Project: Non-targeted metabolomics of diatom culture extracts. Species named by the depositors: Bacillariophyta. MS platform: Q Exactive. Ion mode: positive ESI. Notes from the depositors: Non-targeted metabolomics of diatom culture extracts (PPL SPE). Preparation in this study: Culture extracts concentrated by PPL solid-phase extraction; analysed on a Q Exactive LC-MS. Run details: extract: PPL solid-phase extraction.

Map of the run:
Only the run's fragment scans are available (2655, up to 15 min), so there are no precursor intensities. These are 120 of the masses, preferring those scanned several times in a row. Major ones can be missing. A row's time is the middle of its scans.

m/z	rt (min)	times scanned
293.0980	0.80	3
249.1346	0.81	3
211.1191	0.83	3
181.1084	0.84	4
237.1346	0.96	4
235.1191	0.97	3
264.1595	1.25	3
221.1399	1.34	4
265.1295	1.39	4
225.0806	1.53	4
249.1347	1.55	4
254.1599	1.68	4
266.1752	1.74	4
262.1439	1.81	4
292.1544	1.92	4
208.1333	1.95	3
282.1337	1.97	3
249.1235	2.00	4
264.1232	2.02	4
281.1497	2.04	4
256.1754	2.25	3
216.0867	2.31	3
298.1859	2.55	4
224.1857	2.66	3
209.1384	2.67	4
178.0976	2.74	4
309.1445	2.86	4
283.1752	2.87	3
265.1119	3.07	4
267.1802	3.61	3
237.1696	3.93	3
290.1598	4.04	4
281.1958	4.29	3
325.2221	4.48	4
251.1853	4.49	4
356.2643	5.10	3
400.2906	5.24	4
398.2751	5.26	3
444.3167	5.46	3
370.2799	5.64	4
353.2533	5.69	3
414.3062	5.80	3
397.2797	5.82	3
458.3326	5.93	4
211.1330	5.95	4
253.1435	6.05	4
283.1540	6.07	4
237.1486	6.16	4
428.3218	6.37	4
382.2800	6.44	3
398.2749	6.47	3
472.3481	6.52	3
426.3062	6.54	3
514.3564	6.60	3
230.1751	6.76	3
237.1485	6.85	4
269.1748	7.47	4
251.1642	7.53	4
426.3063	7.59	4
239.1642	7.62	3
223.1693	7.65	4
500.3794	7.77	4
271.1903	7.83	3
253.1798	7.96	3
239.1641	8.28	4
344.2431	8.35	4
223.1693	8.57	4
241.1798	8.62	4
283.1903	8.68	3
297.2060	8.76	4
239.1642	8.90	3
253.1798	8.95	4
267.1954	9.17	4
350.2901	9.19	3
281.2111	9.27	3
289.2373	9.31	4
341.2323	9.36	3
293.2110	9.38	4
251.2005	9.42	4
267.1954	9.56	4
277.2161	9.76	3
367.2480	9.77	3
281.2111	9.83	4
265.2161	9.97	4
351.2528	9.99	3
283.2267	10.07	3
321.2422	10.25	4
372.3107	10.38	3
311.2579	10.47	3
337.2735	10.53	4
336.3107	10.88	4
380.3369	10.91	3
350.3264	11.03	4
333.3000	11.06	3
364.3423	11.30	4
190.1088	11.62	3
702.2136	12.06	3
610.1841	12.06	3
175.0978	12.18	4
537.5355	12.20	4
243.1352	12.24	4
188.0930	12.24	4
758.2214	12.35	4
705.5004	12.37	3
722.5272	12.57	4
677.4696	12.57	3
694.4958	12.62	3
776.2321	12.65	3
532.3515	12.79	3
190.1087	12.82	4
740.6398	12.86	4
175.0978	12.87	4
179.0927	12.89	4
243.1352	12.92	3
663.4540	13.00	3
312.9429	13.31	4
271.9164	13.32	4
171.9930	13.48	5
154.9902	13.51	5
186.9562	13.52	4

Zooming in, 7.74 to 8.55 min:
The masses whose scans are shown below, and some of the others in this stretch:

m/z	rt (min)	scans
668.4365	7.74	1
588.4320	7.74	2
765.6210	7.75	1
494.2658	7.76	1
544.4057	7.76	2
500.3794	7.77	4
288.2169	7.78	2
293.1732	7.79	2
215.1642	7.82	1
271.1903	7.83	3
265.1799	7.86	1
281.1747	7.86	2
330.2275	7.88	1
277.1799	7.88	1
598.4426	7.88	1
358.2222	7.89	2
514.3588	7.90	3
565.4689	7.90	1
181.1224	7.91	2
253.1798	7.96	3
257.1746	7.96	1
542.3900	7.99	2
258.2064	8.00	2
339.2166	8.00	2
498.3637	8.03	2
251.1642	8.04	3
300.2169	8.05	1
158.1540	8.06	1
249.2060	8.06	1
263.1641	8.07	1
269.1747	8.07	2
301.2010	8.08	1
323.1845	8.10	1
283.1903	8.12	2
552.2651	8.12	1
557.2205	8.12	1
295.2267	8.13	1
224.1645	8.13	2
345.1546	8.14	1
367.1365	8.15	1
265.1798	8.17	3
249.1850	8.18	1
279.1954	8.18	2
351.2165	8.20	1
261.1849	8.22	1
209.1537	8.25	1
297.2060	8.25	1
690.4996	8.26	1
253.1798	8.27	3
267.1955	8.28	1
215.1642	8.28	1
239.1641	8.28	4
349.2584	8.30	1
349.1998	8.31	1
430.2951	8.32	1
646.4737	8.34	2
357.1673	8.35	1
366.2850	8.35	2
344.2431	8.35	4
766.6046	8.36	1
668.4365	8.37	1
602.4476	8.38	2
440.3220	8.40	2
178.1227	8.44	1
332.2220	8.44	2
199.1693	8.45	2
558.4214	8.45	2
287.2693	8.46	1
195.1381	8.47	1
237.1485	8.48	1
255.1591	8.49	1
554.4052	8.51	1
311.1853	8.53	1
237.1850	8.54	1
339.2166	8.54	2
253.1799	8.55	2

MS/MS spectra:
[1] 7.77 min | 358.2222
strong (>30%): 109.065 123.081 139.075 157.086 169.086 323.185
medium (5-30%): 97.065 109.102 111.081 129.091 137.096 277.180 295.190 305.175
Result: Composition C18H32NO6+; not identified further. Confidence 1.00.
Annotated peaks: 97.065: C6H9O+; 109.065: C7H9O+; 109.102: C8H13+; 111.081: C7H11O+; 129.091: C7H13O2+; 137.096: C9H13O+; 139.075: C8H11O2+; 157.086: C8H13O3+; 169.086: C9H13O3+; 277.180: C17H25O3+; 295.190: C17H27O4+ (CH5NO2 lost); 305.175: C18H25O4+ (2 H2O + NH3 lost); 323.185: C18H27O5+ (H2O + NH3 lost)

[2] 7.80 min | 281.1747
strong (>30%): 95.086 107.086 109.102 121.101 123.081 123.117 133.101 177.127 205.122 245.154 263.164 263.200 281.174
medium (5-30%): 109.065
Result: Composition C16H25O4+; not identified further. Confidence 1.00.
Annotated peaks: 95.086: C7H11+; 107.086: C8H11+; 109.065: C7H9O+; 109.102: C8H13+; 123.117: C9H15+; 133.101: C10H13+; 177.127: C12H17O+; 205.122: C13H17O2+ (C3H8O2 lost); 245.154: C16H21O2+ (2 H2O lost); 263.164: C16H23O3+ (H2O lost); 281.174: C16H25O4+ precursor

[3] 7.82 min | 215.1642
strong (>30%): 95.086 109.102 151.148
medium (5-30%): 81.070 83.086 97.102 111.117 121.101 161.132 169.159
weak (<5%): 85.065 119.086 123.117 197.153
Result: Likely formula C12H22O3 ([M+H]+, ion C12H23O3+). Confidence 0.86.
Annotated peaks: 81.070: C6H9+; 83.086: C6H11+; 95.086: C7H11+; 97.102: C7H13+; 109.102: C8H13+; 111.117: C8H15+; 119.086: C9H11+; 151.148: C11H19+ (CH2O2 + H2O lost); 161.132: C12H17+ (3 H2O lost); 169.159: C11H21O+ (CH2O2 lost)

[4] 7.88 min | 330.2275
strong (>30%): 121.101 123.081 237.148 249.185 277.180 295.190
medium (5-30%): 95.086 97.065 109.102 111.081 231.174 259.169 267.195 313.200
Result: Composition C17H32NO5+; not identified further. Confidence 1.00.
Annotated peaks: 95.086: C7H11+; 97.065: C6H9O+; 109.102: C8H13+; 111.081: C7H11O+; 231.174: C16H23O+; 237.148: C14H21O3+; 249.185: C16H25O2+; 259.169: C17H23O2+; 267.195: C16H27O3+ (CH5NO2 lost); 277.180: C17H25O3+ (2 H2O + NH3 lost); 295.190: C17H27O4+ (H2O + NH3 lost)

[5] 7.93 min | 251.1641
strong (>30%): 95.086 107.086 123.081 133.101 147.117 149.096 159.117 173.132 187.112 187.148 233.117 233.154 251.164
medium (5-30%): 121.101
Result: Composition C15H23O3+; not identified further. Confidence 1.00.
Annotated peaks: 95.086: C7H11+; 107.086: C8H11+; 133.101: C10H13+; 147.117: C11H15+; 149.096: C10H13O+; 159.117: C12H15+ (C3H8O3 lost); 173.132: C13H17+ (C2H6O3 lost); 187.112: C13H15O+; 187.148: C14H19+ (CH2O2 + H2O lost); 233.154: C15H21O2+ (H2O lost); 251.164: C15H23O3+ precursor

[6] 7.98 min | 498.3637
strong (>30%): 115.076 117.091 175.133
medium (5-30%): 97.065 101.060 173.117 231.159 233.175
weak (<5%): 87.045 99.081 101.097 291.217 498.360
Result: Likely formula C24H48O9 ([M+NH4]+, ion C24H52NO9+). Confidence 0.92.
Annotated peaks: 97.065: C6H9O+; 99.081: C6H11O+; 101.060: C5H9O2+; 101.097: C6H13O+; 115.076: C6H11O2+; 117.091: C6H13O2+; 173.117: C9H17O3+; 175.133: C9H19O3+; 231.159: C12H23O4+; 233.175: C12H25O4+; 498.360: C24H52NO9+ precursor

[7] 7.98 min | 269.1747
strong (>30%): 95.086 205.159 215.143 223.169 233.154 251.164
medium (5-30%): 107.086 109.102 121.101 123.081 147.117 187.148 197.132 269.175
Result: Composition C15H25O4+; not identified further. Confidence 0.99.
Annotated peaks: 95.086: C7H11+; 107.086: C8H11+; 109.102: C8H13+; 147.117: C11H15+; 187.148: C14H19+; 197.132: C15H17+; 205.159: C14H21O+ (CH2O2 + H2O lost); 215.143: C15H19O+ (3 H2O lost); 223.169: C14H23O2+ (CH2O2 lost); 233.154: C15H21O2+ (2 H2O lost); 251.164: C15H23O3+ (H2O lost); 269.175: C15H25O4+ precursor

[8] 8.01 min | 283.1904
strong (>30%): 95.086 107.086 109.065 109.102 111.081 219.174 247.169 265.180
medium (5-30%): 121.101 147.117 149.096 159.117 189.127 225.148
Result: Composition C16H27O4+; not identified further. A better scan would help confirm this. Confidence 0.98.
Annotated peaks: 95.086: C7H11+; 107.086: C8H11+; 109.065: C7H9O+; 109.102: C8H13+; 111.081: C7H11O+; 147.117: C11H15+; 149.096: C10H13O+; 189.127: C13H17O+; 219.174: C15H23O+ (CH2O2 + H2O lost); 225.148: C13H21O3+ (C3H6O lost); 247.169: C16H23O2+ (2 H2O lost); 265.180: C16H25O3+ (H2O lost)

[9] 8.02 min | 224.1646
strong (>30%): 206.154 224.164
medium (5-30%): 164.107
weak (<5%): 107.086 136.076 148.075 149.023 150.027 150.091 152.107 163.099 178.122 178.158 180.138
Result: Likely formula C13H21NO2 ([M+H]+, ion C13H22NO2+). Confidence 0.84.
Annotated peaks: 150.091: C9H12NO+ (C4H10O lost); 152.107: C9H14NO+ (C4H8O lost); 164.107: C10H14NO+ (C3H8O lost); 178.122: C11H16NO+ (C2H6O lost); 206.154: C13H20NO+ (H2O lost); 224.164: C13H22NO2+ precursor

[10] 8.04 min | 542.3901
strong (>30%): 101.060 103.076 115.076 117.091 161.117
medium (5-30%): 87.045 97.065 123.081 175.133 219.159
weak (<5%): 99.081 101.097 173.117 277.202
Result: Ion formula probably C26H56NO10+. Confidence 0.53.
Annotated peaks: 87.045: C4H7O2+; 97.065: C6H9O+; 99.081: C6H11O+; 101.060: C5H9O2+; 101.097: C6H13O+; 103.076: C5H11O2+; 115.076: C6H11O2+; 117.091: C6H13O2+; 161.117: C8H17O3+; 173.117: C9H17O3+; 175.133: C9H19O3+; 219.159: C11H23O4+; 277.202: C14H29O5+

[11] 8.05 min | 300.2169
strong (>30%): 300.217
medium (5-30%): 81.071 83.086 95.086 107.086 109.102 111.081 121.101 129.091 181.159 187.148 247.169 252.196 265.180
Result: Composition C16H30NO4+; not identified further. Confidence 1.00.
Annotated peaks: 81.071: C6H9+; 83.086: C6H11+; 95.086: C7H11+; 107.086: C8H11+; 109.102: C8H13+; 111.081: C7H11O+; 129.091: C7H13O2+; 181.159: C12H21O+; 187.148: C14H19+; 247.169: C16H23O2+ (2 H2O + NH3 lost); 252.196: C15H26NO2+ (CH4O2 lost); 265.180: C16H25O3+ (H2O + NH3 lost); 300.217: C16H30NO4+ precursor

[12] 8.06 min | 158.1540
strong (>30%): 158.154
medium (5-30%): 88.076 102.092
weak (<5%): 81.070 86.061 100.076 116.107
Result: Likely formula C9H19NO ([M+H]+, ion C9H20NO+). Confidence 1.00.
Annotated peaks: 88.076: C4H10NO+ (C5H10 lost); 100.076: C5H10NO+ (C4H10 lost); 102.092: C5H12NO+ (C4H8 lost); 116.107: C6H14NO+ (C3H6 lost); 158.154: C9H20NO+ precursor

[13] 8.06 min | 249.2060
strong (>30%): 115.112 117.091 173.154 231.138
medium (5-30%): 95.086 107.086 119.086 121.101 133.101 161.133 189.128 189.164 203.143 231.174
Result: Likely formula C13H28O4 ([M+H]+, ion C13H29O4+). Confidence 0.90.
Annotated peaks: 95.086: C7H11+; 107.086: C8H11+; 115.112: C7H15O+; 117.091: C6H13O2+; 119.086: C9H11+; 133.101: C10H13+; 161.133: C12H17+; 173.154: C10H21O2+ (C3H8O2 lost)

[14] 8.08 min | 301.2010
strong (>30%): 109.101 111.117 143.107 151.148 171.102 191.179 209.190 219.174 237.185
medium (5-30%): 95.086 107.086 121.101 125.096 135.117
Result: Likely formula C16H28O5 ([M+H]+, ion C16H29O5+). Confidence 0.88.
Annotated peaks: 95.086: C7H11+; 107.086: C8H11+; 109.101: C8H13+; 111.117: C8H15+; 125.096: C8H13O+; 135.117: C10H15+; 143.107: C8H15O2+; 151.148: C11H19+; 171.102: C9H15O3+; 191.179: C14H23+; 209.190: C14H25O+ (C2H4O4 lost); 219.174: C15H23O+; 237.185: C15H25O2+ (CH2O2 + H2O lost)

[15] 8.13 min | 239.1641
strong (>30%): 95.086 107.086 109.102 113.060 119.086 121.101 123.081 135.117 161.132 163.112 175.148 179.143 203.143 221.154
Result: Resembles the [M+H]+ spectrum of 7-methylidene-10-oxo-4-propan-2-ylundec-5-enoic acid (C=C(C=CC(CCC(=O)O)C(C)C)CCC(C)=O, m/z 253.1798); the precursor differs by -CH2. Likely C14H22O3, observed as [M+H]+. Likely change: one CH2 fewer (demethylated form or lower homolog). Treat the relationship as a lead only.
Annotated peaks: 95.086: C7H11+; 107.086: C8H11+; 109.102: C8H13+; 113.060: C6H9O2+; 119.086: C9H11+; 135.117: C10H15+; 161.132: C12H17+ (C2H6O3 lost); 163.112: C11H15O+ (C3H8O2 lost); 175.148: C13H19+ (CH2O2 + H2O lost); 179.143: C12H19O+ (C2H4O2 lost); 203.143: C14H19O+ (2 H2O lost); 221.154: C14H21O2+ (H2O lost)

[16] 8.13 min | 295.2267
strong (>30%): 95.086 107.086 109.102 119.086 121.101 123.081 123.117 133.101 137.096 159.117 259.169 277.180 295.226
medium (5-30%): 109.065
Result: Composition C18H31O3+; not identified further. Confidence 1.00.
Annotated peaks: 95.086: C7H11+; 107.086: C8H11+; 109.065: C7H9O+; 109.102: C8H13+; 119.086: C9H11+; 123.117: C9H15+; 133.101: C10H13+; 137.096: C9H13O+; 159.117: C12H15+; 295.226: C18H31O3+ precursor

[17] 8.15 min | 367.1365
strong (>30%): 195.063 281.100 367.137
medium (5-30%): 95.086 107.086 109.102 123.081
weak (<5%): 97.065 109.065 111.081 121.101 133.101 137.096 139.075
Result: Composition C16H24NaO8+; not identified further. Confidence 0.98.
Annotated peaks: 95.086: C7H11+; 97.065: C6H9O+; 107.086: C8H11+; 109.065: C7H9O+; 109.102: C8H13+; 111.081: C7H11O+; 133.101: C10H13+; 137.096: C9H13O+; 139.075: C8H11O2+; 195.063: C8H12NaO4+; 281.100: C12H18NaO6+ (C4H6O2 lost); 367.137: C16H24NaO8+ precursor

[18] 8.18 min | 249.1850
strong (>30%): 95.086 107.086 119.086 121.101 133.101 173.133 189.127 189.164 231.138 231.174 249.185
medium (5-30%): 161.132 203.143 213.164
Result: Composition C16H25O2+; not identified further. Confidence 1.00.
Annotated peaks: 95.086: C7H11+; 107.086: C8H11+; 119.086: C9H11+; 133.101: C10H13+; 161.132: C12H17+ (C4H8O2 lost); 173.133: C13H17+ (C3H8O2 lost); 189.127: C13H17O+ (C3H8O lost); 189.164: C14H21+ (C2H4O2 lost); 203.143: C14H19O+ (C2H6O lost); 213.164: C16H21+ (2 H2O lost); 231.174: C16H23O+ (H2O lost); 249.185: C16H25O2+ precursor

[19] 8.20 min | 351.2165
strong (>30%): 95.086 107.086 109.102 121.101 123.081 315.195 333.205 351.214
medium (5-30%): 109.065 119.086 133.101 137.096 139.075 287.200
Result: Losses from the precursor: 2 H2O to 315.195, CH2O2 + H2O to 287.200. Small ions: 137.096 C9H13O+, 133.101 C10H13+, 119.086 C9H11+, 109.102 C8H13+, 109.065 C7H9O+, 107.086 C8H11+, 95.086 C7H11+.

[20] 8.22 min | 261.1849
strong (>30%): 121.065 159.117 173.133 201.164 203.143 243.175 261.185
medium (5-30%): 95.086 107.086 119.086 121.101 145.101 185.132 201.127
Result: Composition C17H25O2+; not identified further. Confidence 1.00.
Annotated peaks: 95.086: C7H11+; 107.086: C8H11+; 119.086: C9H11+; 121.065: C8H9O+; 145.101: C11H13+; 159.117: C12H15+; 173.133: C13H17+ (C4H8O2 lost); 185.132: C14H17+ (C3H8O2 lost); 201.127: C14H17O+ (C3H8O lost); 201.164: C15H21+ (C2H4O2 lost); 203.143: C14H19O+ (C3H6O lost); 243.175: C17H23O+ (H2O lost); 261.185: C17H25O2+ precursor

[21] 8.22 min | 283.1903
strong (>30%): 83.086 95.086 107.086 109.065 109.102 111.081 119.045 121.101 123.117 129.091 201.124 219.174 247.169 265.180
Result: Elutes with scan 14, and together they fit one molecule, C16H28O5, as [M+H]+ there and [M+H-H2O]+ here. That would make the ion C16H27O4+.
Annotated peaks: 83.086: C6H11+; 95.086: C7H11+; 107.086: C8H11+; 109.065: C7H9O+; 109.102: C8H13+; 111.081: C7H11O+; 123.117: C9H15+; 129.091: C7H13O2+; 219.174: C15H23O+ (CH2O2 + H2O lost); 247.169: C16H23O2+ (2 H2O lost); 265.180: C16H25O3+ (H2O lost)

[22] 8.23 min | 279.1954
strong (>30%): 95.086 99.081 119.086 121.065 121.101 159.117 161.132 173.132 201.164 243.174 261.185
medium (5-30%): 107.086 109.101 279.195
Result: Composition C17H27O3+; not identified further. Confidence 1.00.
Annotated peaks: 95.086: C7H11+; 99.081: C6H11O+; 107.086: C8H11+; 109.101: C8H13+; 119.086: C9H11+; 121.065: C8H9O+; 159.117: C12H15+; 161.132: C12H17+; 173.132: C13H17+; 201.164: C15H21+ (C2H6O3 lost); 243.174: C17H23O+ (2 H2O lost); 261.185: C17H25O2+ (H2O lost); 279.195: C17H27O3+ precursor

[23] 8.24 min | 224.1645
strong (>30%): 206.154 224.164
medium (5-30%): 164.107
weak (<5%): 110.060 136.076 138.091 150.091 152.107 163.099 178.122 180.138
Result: Likely formula C13H21NO2 ([M+H]+, ion C13H22NO2+). Confidence 0.85.
Annotated peaks: 138.091: C8H12NO+ (C5H10O lost); 152.107: C9H14NO+ (C4H8O lost); 164.107: C10H14NO+ (C3H8O lost); 178.122: C11H16NO+ (C2H6O lost); 206.154: C13H20NO+ (H2O lost); 224.164: C13H22NO2+ precursor

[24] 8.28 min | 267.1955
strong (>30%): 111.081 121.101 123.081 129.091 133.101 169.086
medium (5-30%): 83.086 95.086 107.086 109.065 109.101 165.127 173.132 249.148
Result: Composition C16H27O3+; not identified further. Confidence 0.97.
Annotated peaks: 83.086: C6H11+; 95.086: C7H11+; 107.086: C8H11+; 109.065: C7H9O+; 109.101: C8H13+; 111.081: C7H11O+; 129.091: C7H13O2+; 133.101: C10H13+; 165.127: C11H17O+; 169.086: C9H13O3+ (C7H14 lost); 173.132: C13H17+

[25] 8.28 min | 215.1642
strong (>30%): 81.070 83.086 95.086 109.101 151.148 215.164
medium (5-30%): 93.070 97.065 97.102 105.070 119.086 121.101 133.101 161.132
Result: Level 3: related to the [M+H]+ ion of 3-Hydroxydecanoic acid, CCCCCCCC(O)CC(=O)O, with +C2H2 (+26.0157 Da). Formula C12H22O3, [M+H]+. Treat the relationship as a lead only.
Annotated peaks: 81.070: C6H9+; 83.086: C6H11+; 93.070: C7H9+; 95.086: C7H11+; 97.065: C6H9O+; 97.102: C7H13+; 105.070: C8H9+; 109.101: C8H13+; 119.086: C9H11+; 133.101: C10H13+; 161.132: C12H17+ (3 H2O lost); 215.164: C12H23O3+ precursor

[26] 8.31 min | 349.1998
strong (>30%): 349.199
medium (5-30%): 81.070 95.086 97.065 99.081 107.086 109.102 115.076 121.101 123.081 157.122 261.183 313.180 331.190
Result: Ion formula probably C18H30NaO5+. This ion alone may not settle the call. Confidence 0.73.
Annotated peaks: 81.070: C6H9+; 95.086: C7H11+; 97.065: C6H9O+; 99.081: C6H11O+; 107.086: C8H11+; 109.102: C8H13+; 115.076: C6H11O2+; 157.122: C9H17O2+; 261.183: C15H26NaO2+ (C3H4O3 lost); 331.190: C18H28NaO4+ (H2O lost); 349.199: C18H30NaO5+ precursor

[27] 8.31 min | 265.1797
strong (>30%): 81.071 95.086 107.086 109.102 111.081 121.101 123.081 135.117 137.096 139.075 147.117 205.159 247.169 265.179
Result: Composition C16H25O3+; not identified further. Confidence 0.99.
Annotated peaks: 81.071: C6H9+; 95.086: C7H11+; 107.086: C8H11+; 109.102: C8H13+; 111.081: C7H11O+; 135.117: C10H15+; 137.096: C9H13O+; 139.075: C8H11O2+; 147.117: C11H15+; 205.159: C14H21O+ (C2H4O2 lost); 247.169: C16H23O2+ (H2O lost); 265.179: C16H25O3+ precursor

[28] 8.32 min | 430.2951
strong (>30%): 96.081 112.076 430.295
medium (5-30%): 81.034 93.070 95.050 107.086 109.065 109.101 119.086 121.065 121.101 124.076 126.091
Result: Composition C26H40NO4+; not identified further. Confidence 1.00.
Annotated peaks: 81.034: C5H5O+; 93.070: C7H9+; 95.050: C6H7O+; 96.081: C6H10N+; 107.086: C8H11+; 109.065: C7H9O+; 109.101: C8H13+; 112.076: C6H10NO+; 119.086: C9H11+; 121.065: C8H9O+; 124.076: C7H10NO+; 126.091: C7H12NO+; 430.295: C26H40NO4+ precursor

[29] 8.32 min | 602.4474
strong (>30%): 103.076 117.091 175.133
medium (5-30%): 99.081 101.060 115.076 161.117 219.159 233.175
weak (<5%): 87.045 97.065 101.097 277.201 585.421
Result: Likely formula C29H60O11 ([M+NH4]+, ion C29H64NO11+). Confidence 0.98.
Annotated peaks: 99.081: C6H11O+; 101.060: C5H9O2+; 101.097: C6H13O+; 103.076: C5H11O2+; 115.076: C6H11O2+; 117.091: C6H13O2+; 161.117: C8H17O3+; 175.133: C9H19O3+; 219.159: C11H23O4+; 233.175: C12H25O4+; 277.201: C14H29O5+

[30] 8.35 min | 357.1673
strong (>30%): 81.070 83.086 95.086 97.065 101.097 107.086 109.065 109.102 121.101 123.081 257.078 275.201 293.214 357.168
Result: Composition C19H26NaO5+; not identified further. This ion alone may not settle the call. Confidence 0.94.
Annotated peaks: 81.070: C6H9+; 83.086: C6H11+; 95.086: C7H11+; 97.065: C6H9O+; 101.097: C6H13O+; 107.086: C8H11+; 109.065: C7H9O+; 109.102: C8H13+; 257.078: C13H14NaO4+; 357.168: C19H26NaO5+ precursor

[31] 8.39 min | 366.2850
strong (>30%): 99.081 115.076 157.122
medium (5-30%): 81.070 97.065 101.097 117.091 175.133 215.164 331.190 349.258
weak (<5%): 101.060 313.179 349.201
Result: Likely formula C18H36O6 ([M+NH4]+, ion C18H40NO6+). Confidence 0.91.
Chance of each structure for C18H36O6 [M+NH4]+: CC1COC(C)COC(C)COC(C)COC(C)COC(C)CO1: 0.07; 1,5,9,13,17,21-hexaoxacyclotetracosane, C1COCCCOCCCOCCCOCCCOCCCOC1: 0.04; C=CCOCC(C)OCC(C)OCC(C)OCC(C)OCC(C)O: 0.04; something else: 0.85
Annotated peaks: 81.070: C6H9+; 97.065: C6H9O+; 99.081: C6H11O+; 101.097: C6H13O+; 115.076: C6H11O2+; 117.091: C6H13O2+; 157.122: C9H17O2+; 175.133: C9H19O3+

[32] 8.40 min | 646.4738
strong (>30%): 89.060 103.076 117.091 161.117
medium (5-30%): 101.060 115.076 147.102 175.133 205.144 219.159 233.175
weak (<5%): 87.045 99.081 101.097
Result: Likely formula C31H64O12 ([M+NH4]+, ion C31H68NO12+). Confidence 0.83.
Annotated peaks: 87.045: C4H7O2+; 89.060: C4H9O2+; 99.081: C6H11O+; 101.060: C5H9O2+; 103.076: C5H11O2+; 115.076: C6H11O2+; 117.091: C6H13O2+; 147.102: C7H15O3+; 161.117: C8H17O3+; 175.133: C9H19O3+; 205.144: C10H21O4+; 219.159: C11H23O4+; 233.175: C12H25O4+

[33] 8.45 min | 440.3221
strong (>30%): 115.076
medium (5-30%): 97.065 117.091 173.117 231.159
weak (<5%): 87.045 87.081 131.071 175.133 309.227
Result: Likely formula C21H42O8 ([M+NH4]+, ion C21H46NO8+). Confidence 0.96.
Chance of each structure for C21H42O8 [M+NH4]+: CC(O)COC(C)COC(C)COC(C)COC(C)COC(C)COCC1CO1 (in silico): 0.13; something else: 0.87
Annotated peaks: 87.045: C4H7O2+; 97.065: C6H9O+; 115.076: C6H11O2+; 117.091: C6H13O2+; 173.117: C9H17O3+; 231.159: C12H23O4+

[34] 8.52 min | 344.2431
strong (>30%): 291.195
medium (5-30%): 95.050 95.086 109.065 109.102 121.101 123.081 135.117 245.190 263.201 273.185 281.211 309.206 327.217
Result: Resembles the [M+NH4]+ spectrum of Nephrosteranic acid (CCCCCCCCCCCC1OC(=O)C(C)C1C(=O)O, m/z 316.2482); the precursor differs by +CO. Formula C18H30O5, [M+NH4]+. The link is tentative.
Annotated peaks: 95.050: C6H7O+; 95.086: C7H11+; 109.065: C7H9O+; 109.102: C8H13+; 135.117: C10H15+; 245.190: C17H25O+; 263.201: C17H27O2+; 273.185: C18H25O2+; 281.211: C17H29O3+ (CH5NO2 lost); 291.195: C18H27O3+ (2 H2O + NH3 lost); 327.217: C18H31O5+ (NH3 lost)

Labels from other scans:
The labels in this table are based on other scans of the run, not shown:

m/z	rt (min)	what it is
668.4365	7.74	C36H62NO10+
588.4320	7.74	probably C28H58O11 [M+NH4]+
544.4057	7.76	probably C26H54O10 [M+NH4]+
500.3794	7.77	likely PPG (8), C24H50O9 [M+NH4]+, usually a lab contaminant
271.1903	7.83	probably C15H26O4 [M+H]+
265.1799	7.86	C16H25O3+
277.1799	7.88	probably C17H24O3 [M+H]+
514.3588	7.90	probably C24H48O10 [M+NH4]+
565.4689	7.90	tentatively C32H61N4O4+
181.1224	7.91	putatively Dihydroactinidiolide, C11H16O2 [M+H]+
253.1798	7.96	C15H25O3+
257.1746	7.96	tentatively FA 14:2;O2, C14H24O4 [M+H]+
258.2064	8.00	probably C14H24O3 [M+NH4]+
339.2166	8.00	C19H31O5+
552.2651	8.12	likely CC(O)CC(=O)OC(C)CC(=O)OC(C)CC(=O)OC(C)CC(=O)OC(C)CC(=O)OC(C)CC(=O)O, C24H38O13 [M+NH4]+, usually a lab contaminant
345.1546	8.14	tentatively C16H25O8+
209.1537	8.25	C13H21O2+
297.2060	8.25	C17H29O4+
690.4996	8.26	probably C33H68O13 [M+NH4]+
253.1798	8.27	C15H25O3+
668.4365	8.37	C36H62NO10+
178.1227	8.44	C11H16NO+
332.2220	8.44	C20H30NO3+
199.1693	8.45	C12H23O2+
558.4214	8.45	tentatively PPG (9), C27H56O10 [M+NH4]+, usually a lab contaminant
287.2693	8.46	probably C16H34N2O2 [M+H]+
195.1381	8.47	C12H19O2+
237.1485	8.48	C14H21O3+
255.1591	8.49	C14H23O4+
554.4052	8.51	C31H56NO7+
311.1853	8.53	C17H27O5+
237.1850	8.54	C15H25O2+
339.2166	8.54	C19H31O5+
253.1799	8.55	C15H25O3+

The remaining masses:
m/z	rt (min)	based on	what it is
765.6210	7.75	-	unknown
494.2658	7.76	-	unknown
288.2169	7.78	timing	probably [M+NH4]+ of the molecule that gives 271.1903 (C15H26O4)
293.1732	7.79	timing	probably [M+Na]+ of the molecule that gives 271.1903 (C15H26O4)
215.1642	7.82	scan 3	probably C12H22O3 [M+H]+
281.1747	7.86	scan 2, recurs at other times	C16H25O4+ (perhaps background, or a peak's tail)
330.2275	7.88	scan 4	C17H32NO5+
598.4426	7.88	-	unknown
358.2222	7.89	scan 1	C18H32NO6+
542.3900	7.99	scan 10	tentatively C26H56NO10+
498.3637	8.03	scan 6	probably C24H48O9 [M+NH4]+
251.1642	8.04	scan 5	C15H23O3+
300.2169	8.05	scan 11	C16H30NO4+
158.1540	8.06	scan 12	probably C9H19NO [M+H]+
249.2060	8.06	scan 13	probably C13H28O4 [M+H]+
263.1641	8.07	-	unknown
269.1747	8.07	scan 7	C15H25O4+
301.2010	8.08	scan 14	probably C16H28O5 [M+H]+
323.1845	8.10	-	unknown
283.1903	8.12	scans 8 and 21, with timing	probably [M+H-H2O]+ of the molecule that gives 301.2010 (C16H28O5)
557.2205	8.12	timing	probably [M+Na]+ of the molecule that gives 552.2651 (C24H38O13), usually a lab contaminant
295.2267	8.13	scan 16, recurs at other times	C18H31O3+ (perhaps background, or a peak's tail)
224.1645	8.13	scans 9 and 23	probably C13H21NO2 [M+H]+
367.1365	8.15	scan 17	C16H24NaO8+
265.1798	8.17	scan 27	C16H25O3+
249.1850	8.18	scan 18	C16H25O2+
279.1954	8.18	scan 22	C17H27O3+
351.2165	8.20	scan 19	unknown
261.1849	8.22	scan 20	C17H25O2+
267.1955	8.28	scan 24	C16H27O3+
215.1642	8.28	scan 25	probably C12H22O3 [M+H]+
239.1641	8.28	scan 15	probably C14H22O3 [M+H]+
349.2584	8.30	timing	probably [M+H]+ of the molecule that gives 366.2850 (C18H36O6)
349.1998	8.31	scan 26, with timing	probably [M+Na]+ of the molecule that gives 344.2431 (C18H30O5)
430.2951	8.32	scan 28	C26H40NO4+
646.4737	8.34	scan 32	probably C31H64O12 [M+NH4]+
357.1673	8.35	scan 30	probably C19H26NaO5+
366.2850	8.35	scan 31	probably C18H36O6 [M+NH4]+
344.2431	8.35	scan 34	probably C18H30O5 [M+NH4]+
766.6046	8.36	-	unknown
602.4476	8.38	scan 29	probably C29H60O11 [M+NH4]+
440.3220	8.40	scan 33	probably C21H42O8 [M+NH4]+

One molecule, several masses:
- At 7.83 min, 3 masses probably come from one molecule, C15H26O4: 271.1903 [M+H]+, 293.1732 [M+Na]+ and 288.2169 [M+NH4]+.
- At 8.08 min, 2 masses probably come from one molecule, C16H28O5: 301.2010 [M+H]+ and 283.1903 [M+H-H2O]+.
- At 8.12 min, 2 masses probably come from one molecule, likely CC(O)CC(=O)OC(C)CC(=O)OC(C)CC(=O)OC(C)CC(=O)OC(C)CC(=O)OC(C)CC(=O)O (C24H38O13), usually a lab contaminant: 552.2651 [M+NH4]+ and 557.2205 [M+Na]+.
- At 8.35 min, 2 masses probably come from one molecule, C18H36O6: 366.2850 [M+NH4]+ and 349.2584 [M+H]+.
- At 8.35 min, 2 masses probably come from one molecule, C18H30O5: 344.2431 [M+NH4]+ and 349.1998 [M+Na]+.